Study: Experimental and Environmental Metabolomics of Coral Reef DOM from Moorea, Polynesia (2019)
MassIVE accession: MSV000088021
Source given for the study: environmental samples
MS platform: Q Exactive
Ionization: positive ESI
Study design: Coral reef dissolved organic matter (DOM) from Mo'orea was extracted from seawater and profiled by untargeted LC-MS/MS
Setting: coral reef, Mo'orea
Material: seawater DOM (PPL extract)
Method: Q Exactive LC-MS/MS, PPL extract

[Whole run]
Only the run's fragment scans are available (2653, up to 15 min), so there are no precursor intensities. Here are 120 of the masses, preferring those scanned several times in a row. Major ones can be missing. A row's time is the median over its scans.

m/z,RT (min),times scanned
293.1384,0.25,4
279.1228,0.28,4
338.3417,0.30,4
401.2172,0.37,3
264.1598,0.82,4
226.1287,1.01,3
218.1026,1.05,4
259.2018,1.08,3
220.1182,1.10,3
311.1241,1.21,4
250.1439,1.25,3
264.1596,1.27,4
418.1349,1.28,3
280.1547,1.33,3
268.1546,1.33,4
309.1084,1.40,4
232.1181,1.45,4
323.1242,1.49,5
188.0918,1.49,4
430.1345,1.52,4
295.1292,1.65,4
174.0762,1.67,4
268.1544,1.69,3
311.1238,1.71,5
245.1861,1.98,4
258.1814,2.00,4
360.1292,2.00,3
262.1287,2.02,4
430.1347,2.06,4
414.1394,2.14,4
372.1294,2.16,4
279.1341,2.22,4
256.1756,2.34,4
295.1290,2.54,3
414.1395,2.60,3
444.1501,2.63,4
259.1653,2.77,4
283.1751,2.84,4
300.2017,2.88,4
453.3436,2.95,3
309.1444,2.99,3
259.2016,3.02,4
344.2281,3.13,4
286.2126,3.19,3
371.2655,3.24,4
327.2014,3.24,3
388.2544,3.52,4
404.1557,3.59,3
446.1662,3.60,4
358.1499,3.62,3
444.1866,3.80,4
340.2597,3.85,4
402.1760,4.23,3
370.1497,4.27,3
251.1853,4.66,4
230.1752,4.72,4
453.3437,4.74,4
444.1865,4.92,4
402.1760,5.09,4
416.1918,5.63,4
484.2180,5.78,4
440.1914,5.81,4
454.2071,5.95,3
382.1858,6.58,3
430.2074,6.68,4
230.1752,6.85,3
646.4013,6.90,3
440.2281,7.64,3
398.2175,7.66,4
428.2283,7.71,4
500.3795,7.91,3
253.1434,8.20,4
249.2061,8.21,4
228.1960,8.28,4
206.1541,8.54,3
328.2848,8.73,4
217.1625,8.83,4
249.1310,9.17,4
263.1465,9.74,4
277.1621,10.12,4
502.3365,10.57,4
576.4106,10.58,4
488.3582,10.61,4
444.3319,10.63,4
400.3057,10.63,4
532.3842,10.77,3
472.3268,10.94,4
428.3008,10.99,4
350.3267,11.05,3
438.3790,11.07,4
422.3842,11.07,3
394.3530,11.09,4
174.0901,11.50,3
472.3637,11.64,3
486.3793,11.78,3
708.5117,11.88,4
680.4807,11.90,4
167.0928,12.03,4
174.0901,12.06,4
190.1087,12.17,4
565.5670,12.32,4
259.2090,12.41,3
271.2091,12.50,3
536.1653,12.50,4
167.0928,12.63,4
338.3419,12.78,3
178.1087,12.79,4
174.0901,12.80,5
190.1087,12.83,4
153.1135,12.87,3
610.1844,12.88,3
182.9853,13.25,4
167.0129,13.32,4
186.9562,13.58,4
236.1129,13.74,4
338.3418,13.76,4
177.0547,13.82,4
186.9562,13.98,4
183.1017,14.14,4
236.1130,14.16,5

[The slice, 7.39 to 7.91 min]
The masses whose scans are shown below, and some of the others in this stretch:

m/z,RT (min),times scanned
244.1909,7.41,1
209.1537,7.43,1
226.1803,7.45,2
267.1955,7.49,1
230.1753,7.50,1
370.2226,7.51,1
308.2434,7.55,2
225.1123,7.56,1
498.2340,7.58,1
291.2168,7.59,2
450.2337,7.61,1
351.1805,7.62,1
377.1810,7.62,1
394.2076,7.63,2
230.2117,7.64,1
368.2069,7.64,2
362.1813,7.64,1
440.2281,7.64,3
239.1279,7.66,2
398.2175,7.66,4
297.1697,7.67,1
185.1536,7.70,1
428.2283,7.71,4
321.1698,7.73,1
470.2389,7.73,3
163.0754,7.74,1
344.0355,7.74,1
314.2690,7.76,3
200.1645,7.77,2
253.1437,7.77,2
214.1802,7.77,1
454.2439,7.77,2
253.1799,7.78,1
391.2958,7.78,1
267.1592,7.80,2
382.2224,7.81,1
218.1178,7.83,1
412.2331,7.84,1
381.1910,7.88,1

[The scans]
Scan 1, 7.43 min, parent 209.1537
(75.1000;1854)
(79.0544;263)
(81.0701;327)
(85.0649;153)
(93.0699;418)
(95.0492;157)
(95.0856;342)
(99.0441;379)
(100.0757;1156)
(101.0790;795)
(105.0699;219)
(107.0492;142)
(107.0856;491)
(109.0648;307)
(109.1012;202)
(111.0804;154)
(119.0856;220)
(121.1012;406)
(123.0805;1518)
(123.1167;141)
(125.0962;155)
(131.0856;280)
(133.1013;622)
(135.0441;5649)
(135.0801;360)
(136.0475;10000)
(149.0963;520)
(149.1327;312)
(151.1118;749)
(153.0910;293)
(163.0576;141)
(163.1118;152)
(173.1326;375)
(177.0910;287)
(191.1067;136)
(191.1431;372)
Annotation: C13H21O2+; most likely C13H20O2 as [M+H]+. No structure assigned.

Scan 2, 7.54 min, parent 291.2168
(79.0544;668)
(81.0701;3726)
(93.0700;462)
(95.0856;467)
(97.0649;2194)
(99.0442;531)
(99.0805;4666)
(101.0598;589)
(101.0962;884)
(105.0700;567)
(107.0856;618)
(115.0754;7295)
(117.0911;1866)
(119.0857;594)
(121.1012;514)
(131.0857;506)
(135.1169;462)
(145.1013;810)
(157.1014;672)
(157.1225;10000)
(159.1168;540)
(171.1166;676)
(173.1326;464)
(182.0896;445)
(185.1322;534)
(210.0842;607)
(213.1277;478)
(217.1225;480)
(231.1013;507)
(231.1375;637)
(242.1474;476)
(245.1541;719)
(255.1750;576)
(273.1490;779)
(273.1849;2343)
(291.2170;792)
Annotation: C15H31O5+; most likely C15H30O5 as [M+H]+. No structure assigned.

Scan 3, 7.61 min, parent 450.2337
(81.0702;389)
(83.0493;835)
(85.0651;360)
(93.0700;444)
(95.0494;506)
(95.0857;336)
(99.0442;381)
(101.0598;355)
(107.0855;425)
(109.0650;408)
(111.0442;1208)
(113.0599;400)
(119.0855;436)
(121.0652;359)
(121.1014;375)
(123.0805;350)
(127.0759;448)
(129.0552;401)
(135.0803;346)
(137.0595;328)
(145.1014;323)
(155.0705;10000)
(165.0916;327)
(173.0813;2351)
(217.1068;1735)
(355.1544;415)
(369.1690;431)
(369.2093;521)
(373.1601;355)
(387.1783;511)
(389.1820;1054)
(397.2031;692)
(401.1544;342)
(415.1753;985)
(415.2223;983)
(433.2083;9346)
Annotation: Mass differences fit NH3 to 433.2083. Tentatively 1,4,7,14,17,20-hexaoxacyclohexacosane-8,13,21,26-tetrone, O=C1CCCCC(=O)OCCOCCOC(=O)CCCCC(=O)OCCOCCO1 or a related isomer (C20H32O10, [M+NH4]+).
Structure candidates for C20H32O10 [M+NH4]+, most likely first: 1,4,7,14,17,20-hexaoxacyclohexacosane-8,13,21,26-tetrone, O=C1CCCCC(=O)OCCOCCOC(=O)CCCCC(=O)OCCOCCO1: 0.33; other: 0.67

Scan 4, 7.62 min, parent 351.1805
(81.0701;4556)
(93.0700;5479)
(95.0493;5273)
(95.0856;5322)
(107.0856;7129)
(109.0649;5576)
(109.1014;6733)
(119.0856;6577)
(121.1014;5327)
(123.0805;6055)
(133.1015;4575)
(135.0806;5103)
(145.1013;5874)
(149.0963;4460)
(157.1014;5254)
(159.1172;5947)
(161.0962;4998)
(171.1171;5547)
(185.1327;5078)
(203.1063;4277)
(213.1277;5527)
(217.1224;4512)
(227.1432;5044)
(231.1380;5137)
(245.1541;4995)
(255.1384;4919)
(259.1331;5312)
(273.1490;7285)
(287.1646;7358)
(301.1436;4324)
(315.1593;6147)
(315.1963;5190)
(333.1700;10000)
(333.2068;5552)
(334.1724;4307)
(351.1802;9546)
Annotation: Composition C19H27O6+; not identified further.

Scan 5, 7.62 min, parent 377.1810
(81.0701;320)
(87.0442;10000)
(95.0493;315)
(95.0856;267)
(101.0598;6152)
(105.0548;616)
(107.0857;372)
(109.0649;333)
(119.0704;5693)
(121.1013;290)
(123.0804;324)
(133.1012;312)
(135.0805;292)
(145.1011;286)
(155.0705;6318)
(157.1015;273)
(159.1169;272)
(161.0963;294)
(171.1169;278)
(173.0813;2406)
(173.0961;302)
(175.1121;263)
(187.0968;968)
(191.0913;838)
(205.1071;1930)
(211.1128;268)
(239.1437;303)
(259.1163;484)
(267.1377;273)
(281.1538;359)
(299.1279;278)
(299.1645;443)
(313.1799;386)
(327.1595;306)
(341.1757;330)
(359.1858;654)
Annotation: C17H29O9+; most likely C17H28O9 as [M+H]+. No structure assigned.

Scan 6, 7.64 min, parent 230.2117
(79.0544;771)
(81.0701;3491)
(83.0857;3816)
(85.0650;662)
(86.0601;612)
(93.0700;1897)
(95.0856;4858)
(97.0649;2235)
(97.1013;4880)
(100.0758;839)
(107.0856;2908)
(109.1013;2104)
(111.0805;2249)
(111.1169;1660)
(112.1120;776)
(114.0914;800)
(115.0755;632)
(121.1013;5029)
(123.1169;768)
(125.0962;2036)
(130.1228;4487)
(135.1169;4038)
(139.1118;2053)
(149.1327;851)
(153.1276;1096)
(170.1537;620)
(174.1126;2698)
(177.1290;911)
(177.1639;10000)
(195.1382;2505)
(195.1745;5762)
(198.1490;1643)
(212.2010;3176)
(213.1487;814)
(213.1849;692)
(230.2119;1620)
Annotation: C13H28NO2+; most likely C13H27NO2 as [M+H]+. No structure assigned.
Structure candidates for C13H27NO2 [M+H]+, most likely first: NC(=O)CCCCCCCCCCCCO (in silico): 0.07; 13-amino-tridecanoic acid, NCCCCCCCCCCCCC(=O)O: 0.05; 12-aminotridecanoic acid, CC(N)CCCCCCCCCCC(=O)O: 0.05; other: 0.83

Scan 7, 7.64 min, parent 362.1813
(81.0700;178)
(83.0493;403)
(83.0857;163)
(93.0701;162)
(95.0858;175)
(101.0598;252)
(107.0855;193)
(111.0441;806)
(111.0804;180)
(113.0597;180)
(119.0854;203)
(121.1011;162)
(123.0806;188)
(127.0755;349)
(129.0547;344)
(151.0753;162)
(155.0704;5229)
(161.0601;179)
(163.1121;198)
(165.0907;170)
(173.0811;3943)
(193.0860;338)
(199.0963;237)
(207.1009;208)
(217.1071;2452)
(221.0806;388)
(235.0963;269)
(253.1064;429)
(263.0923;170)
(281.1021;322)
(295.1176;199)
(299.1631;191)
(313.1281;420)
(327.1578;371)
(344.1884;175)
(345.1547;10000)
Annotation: C16H28NO8+; most likely C16H24O8 as [M+NH4]+. No structure assigned.
Structure candidates for C16H24O8 [M+NH4]+, most likely first: 1,4,11,14-tetraoxacycloicosane-5,10,15,20-tetrone, O=C1CCCCC(=O)OCCOC(=O)CCCCC(=O)OCCO1: 0.43; 1,6,11,16-tetraoxacycloicosane-2,5,12,15-tetrone, O=C1CCC(=O)OCCCCOC(=O)CCC(=O)OCCCCO1: 0.03; other: 0.54

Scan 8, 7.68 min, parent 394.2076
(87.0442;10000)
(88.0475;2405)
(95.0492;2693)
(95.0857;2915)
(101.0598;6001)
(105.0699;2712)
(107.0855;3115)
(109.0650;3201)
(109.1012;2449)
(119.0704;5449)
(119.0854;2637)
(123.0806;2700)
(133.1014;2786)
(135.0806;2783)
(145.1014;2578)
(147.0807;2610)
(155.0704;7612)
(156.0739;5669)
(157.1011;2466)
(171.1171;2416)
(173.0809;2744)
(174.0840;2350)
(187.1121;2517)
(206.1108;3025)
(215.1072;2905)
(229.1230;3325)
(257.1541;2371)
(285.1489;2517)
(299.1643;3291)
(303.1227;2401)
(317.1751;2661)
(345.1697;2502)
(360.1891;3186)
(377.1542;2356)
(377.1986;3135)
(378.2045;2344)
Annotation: Appears at about the same time as scan 5, and the two masses fit one molecule, C17H28O9, as [M+H]+ there and [M+NH4]+ here. So this ion is probably C17H32NO9+.

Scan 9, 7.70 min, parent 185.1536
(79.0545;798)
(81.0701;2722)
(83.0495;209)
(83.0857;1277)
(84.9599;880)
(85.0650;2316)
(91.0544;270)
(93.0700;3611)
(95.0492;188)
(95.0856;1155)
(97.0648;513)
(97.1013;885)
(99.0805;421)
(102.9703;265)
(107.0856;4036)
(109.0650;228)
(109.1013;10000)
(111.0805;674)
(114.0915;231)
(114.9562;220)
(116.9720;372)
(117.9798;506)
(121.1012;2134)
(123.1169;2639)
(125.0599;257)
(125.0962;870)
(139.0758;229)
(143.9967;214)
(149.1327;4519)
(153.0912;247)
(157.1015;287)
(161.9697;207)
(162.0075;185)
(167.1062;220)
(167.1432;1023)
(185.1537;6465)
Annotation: C11H21O2+; most likely C11H20O2 as [M+H]+. No structure assigned.

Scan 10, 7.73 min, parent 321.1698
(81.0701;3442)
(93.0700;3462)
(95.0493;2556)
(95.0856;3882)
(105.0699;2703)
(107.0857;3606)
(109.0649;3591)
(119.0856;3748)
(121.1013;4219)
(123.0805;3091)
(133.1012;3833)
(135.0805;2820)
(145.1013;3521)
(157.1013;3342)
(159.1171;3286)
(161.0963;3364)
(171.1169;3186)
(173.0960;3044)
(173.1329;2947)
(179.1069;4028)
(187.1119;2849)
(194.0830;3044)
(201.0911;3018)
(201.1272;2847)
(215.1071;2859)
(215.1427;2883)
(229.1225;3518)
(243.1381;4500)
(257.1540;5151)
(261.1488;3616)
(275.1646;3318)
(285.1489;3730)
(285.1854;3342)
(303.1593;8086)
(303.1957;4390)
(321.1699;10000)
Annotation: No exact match. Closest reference: artemisinin, CC1CCC2C(C)C(=O)OC3OC4(C)CCC1C32OO4 ([M+H-H2O]+ 265.1434), shifted by +56.0262 (+C3H4O). That gives C18H25O5+. The link is tentative.

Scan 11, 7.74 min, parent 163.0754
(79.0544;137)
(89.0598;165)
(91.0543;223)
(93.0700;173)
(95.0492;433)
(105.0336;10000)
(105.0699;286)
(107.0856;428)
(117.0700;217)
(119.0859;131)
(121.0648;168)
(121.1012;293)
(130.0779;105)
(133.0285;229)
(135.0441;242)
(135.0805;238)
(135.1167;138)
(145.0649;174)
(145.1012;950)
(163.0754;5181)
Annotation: Composition C10H11O2+; not identified further.

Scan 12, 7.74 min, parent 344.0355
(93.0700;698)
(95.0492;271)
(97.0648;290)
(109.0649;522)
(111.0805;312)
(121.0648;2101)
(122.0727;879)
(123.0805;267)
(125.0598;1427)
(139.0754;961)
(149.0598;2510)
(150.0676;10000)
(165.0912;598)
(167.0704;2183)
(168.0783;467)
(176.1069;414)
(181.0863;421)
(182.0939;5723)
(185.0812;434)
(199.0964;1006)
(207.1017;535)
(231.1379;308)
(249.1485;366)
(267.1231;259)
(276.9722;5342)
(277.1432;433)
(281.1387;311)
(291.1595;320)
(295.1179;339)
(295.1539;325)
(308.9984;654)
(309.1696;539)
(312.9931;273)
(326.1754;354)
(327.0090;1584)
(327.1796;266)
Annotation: Mass differences fit NH3 to 327.0090. By mass alone: 125.0598 C7H9O2+, 121.0648 C8H9O+, 109.0649 C7H9O+, 93.0700 C7H9+. Candidate ion formulas, none certain: C14H15ClNO5S+ 0.37.

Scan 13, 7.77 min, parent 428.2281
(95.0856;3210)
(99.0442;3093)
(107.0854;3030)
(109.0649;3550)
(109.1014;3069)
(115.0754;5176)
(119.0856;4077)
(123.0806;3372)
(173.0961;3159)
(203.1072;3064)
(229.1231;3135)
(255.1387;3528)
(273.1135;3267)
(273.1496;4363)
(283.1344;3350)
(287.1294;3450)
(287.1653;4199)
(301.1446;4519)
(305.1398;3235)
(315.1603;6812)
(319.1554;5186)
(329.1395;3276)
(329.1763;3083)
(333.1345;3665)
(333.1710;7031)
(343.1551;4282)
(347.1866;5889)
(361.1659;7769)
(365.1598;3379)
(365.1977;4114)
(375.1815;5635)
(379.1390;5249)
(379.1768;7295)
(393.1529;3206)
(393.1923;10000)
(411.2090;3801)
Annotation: C21H34NO8+; most likely C21H30O8 as [M+NH4]+. No structure assigned.

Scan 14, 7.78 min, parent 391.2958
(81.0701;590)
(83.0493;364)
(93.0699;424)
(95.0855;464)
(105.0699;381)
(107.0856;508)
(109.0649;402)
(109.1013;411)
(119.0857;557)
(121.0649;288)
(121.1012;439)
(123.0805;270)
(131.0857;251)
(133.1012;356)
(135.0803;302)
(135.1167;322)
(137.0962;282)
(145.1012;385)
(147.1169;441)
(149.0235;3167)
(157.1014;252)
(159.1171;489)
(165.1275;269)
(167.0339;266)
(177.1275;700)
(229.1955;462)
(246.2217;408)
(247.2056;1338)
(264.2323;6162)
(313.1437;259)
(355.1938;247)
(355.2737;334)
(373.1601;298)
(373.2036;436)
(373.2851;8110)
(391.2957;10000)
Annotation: Composition C23H39N2O3+; not identified further.

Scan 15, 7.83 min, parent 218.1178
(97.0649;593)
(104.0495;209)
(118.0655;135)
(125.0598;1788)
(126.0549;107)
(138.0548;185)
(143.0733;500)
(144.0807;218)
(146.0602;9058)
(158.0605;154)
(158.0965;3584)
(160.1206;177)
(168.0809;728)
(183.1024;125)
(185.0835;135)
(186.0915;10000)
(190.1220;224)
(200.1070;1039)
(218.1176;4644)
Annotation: C13H16NO2+; most likely C13H15NO2 as [M+H]+. No structure assigned.

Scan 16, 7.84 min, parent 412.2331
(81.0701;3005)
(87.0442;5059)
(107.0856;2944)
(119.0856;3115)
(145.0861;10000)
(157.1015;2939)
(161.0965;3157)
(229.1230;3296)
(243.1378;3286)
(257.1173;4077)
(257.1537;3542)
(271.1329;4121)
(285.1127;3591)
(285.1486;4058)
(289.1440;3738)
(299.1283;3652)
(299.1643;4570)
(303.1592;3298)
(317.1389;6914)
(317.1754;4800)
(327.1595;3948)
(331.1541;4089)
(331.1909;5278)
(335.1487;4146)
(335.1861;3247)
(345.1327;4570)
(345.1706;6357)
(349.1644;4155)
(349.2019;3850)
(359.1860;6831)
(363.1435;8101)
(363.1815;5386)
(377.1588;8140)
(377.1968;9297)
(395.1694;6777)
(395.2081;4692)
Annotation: C21H34NO7+; most likely C21H30O7 as [M+NH4]+. No structure assigned.

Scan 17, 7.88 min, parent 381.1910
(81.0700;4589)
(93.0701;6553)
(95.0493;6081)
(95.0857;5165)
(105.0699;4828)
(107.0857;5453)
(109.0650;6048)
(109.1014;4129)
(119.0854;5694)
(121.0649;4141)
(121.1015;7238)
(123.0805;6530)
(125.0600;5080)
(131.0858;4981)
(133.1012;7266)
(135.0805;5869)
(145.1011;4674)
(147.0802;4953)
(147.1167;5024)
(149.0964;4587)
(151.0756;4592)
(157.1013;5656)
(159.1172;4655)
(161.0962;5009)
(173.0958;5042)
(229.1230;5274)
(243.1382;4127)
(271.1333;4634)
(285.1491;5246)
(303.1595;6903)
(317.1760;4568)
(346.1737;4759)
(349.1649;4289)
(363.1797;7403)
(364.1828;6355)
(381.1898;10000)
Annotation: Composition C20H29O7+; not identified further.

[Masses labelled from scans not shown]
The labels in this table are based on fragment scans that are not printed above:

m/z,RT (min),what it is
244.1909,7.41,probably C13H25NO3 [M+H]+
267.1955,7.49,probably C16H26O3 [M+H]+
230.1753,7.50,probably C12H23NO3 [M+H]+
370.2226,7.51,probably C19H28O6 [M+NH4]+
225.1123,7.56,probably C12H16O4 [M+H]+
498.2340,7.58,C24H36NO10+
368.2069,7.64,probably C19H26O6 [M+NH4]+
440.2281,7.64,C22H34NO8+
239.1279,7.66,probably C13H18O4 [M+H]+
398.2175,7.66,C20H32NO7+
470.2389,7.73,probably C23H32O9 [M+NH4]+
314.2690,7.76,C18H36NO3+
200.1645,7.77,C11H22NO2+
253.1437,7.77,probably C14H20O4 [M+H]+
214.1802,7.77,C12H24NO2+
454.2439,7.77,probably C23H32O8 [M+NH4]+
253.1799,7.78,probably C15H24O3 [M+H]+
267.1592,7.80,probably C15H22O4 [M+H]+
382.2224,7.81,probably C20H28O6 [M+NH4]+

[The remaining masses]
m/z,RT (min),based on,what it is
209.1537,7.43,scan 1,probably C13H20O2 [M+H]+
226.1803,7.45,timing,probably [M+NH4]+ of the molecule that gives 209.1537 (C13H20O2)
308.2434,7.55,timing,probably [M+NH4]+ of the molecule that gives 291.2168 (C15H30O5)
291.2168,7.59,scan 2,probably C15H30O5 [M+H]+
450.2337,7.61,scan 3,"tentatively 1,4,7,14,17,20-hexaoxacyclohexacosane-8,13,21,26-tetrone or an isomer, C20H32O10 [M+NH4]+, usually a lab contaminant"
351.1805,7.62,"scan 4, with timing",probably [M+H]+ of the molecule that gives 368.2069 (C19H26O6)
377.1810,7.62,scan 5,probably C17H28O9 [M+H]+
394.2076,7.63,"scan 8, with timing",probably [M+NH4]+ of the molecule that gives 377.1810 (C17H28O9)
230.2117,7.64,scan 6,probably C13H27NO2 [M+H]+
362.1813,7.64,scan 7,probably C16H24O8 [M+NH4]+
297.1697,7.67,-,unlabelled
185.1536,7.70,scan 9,probably C11H20O2 [M+H]+
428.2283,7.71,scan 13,probably C21H30O8 [M+NH4]+
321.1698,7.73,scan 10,C18H25O5+
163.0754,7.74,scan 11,C10H11O2+
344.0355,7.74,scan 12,unlabelled
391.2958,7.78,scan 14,C23H39N2O3+
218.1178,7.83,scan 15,probably C13H15NO2 [M+H]+
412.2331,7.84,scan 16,probably C21H30O7 [M+NH4]+
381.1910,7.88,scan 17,C20H29O7+

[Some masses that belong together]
- At 7.43 min, 2 masses probably come from one molecule, C13H20O2: 209.1537 [M+H]+ and 226.1803 [M+NH4]+.
- At 7.59 min, 2 masses probably come from one molecule, C15H30O5: 291.2168 [M+H]+ and 308.2434 [M+NH4]+.
- At 7.62 min, 2 masses probably come from one molecule, C17H28O9: 377.1810 [M+H]+ and 394.2076 [M+NH4]+.
- At 7.64 min, 2 masses probably come from one molecule, C19H26O6: 368.2069 [M+NH4]+ and 351.1805 [M+H]+.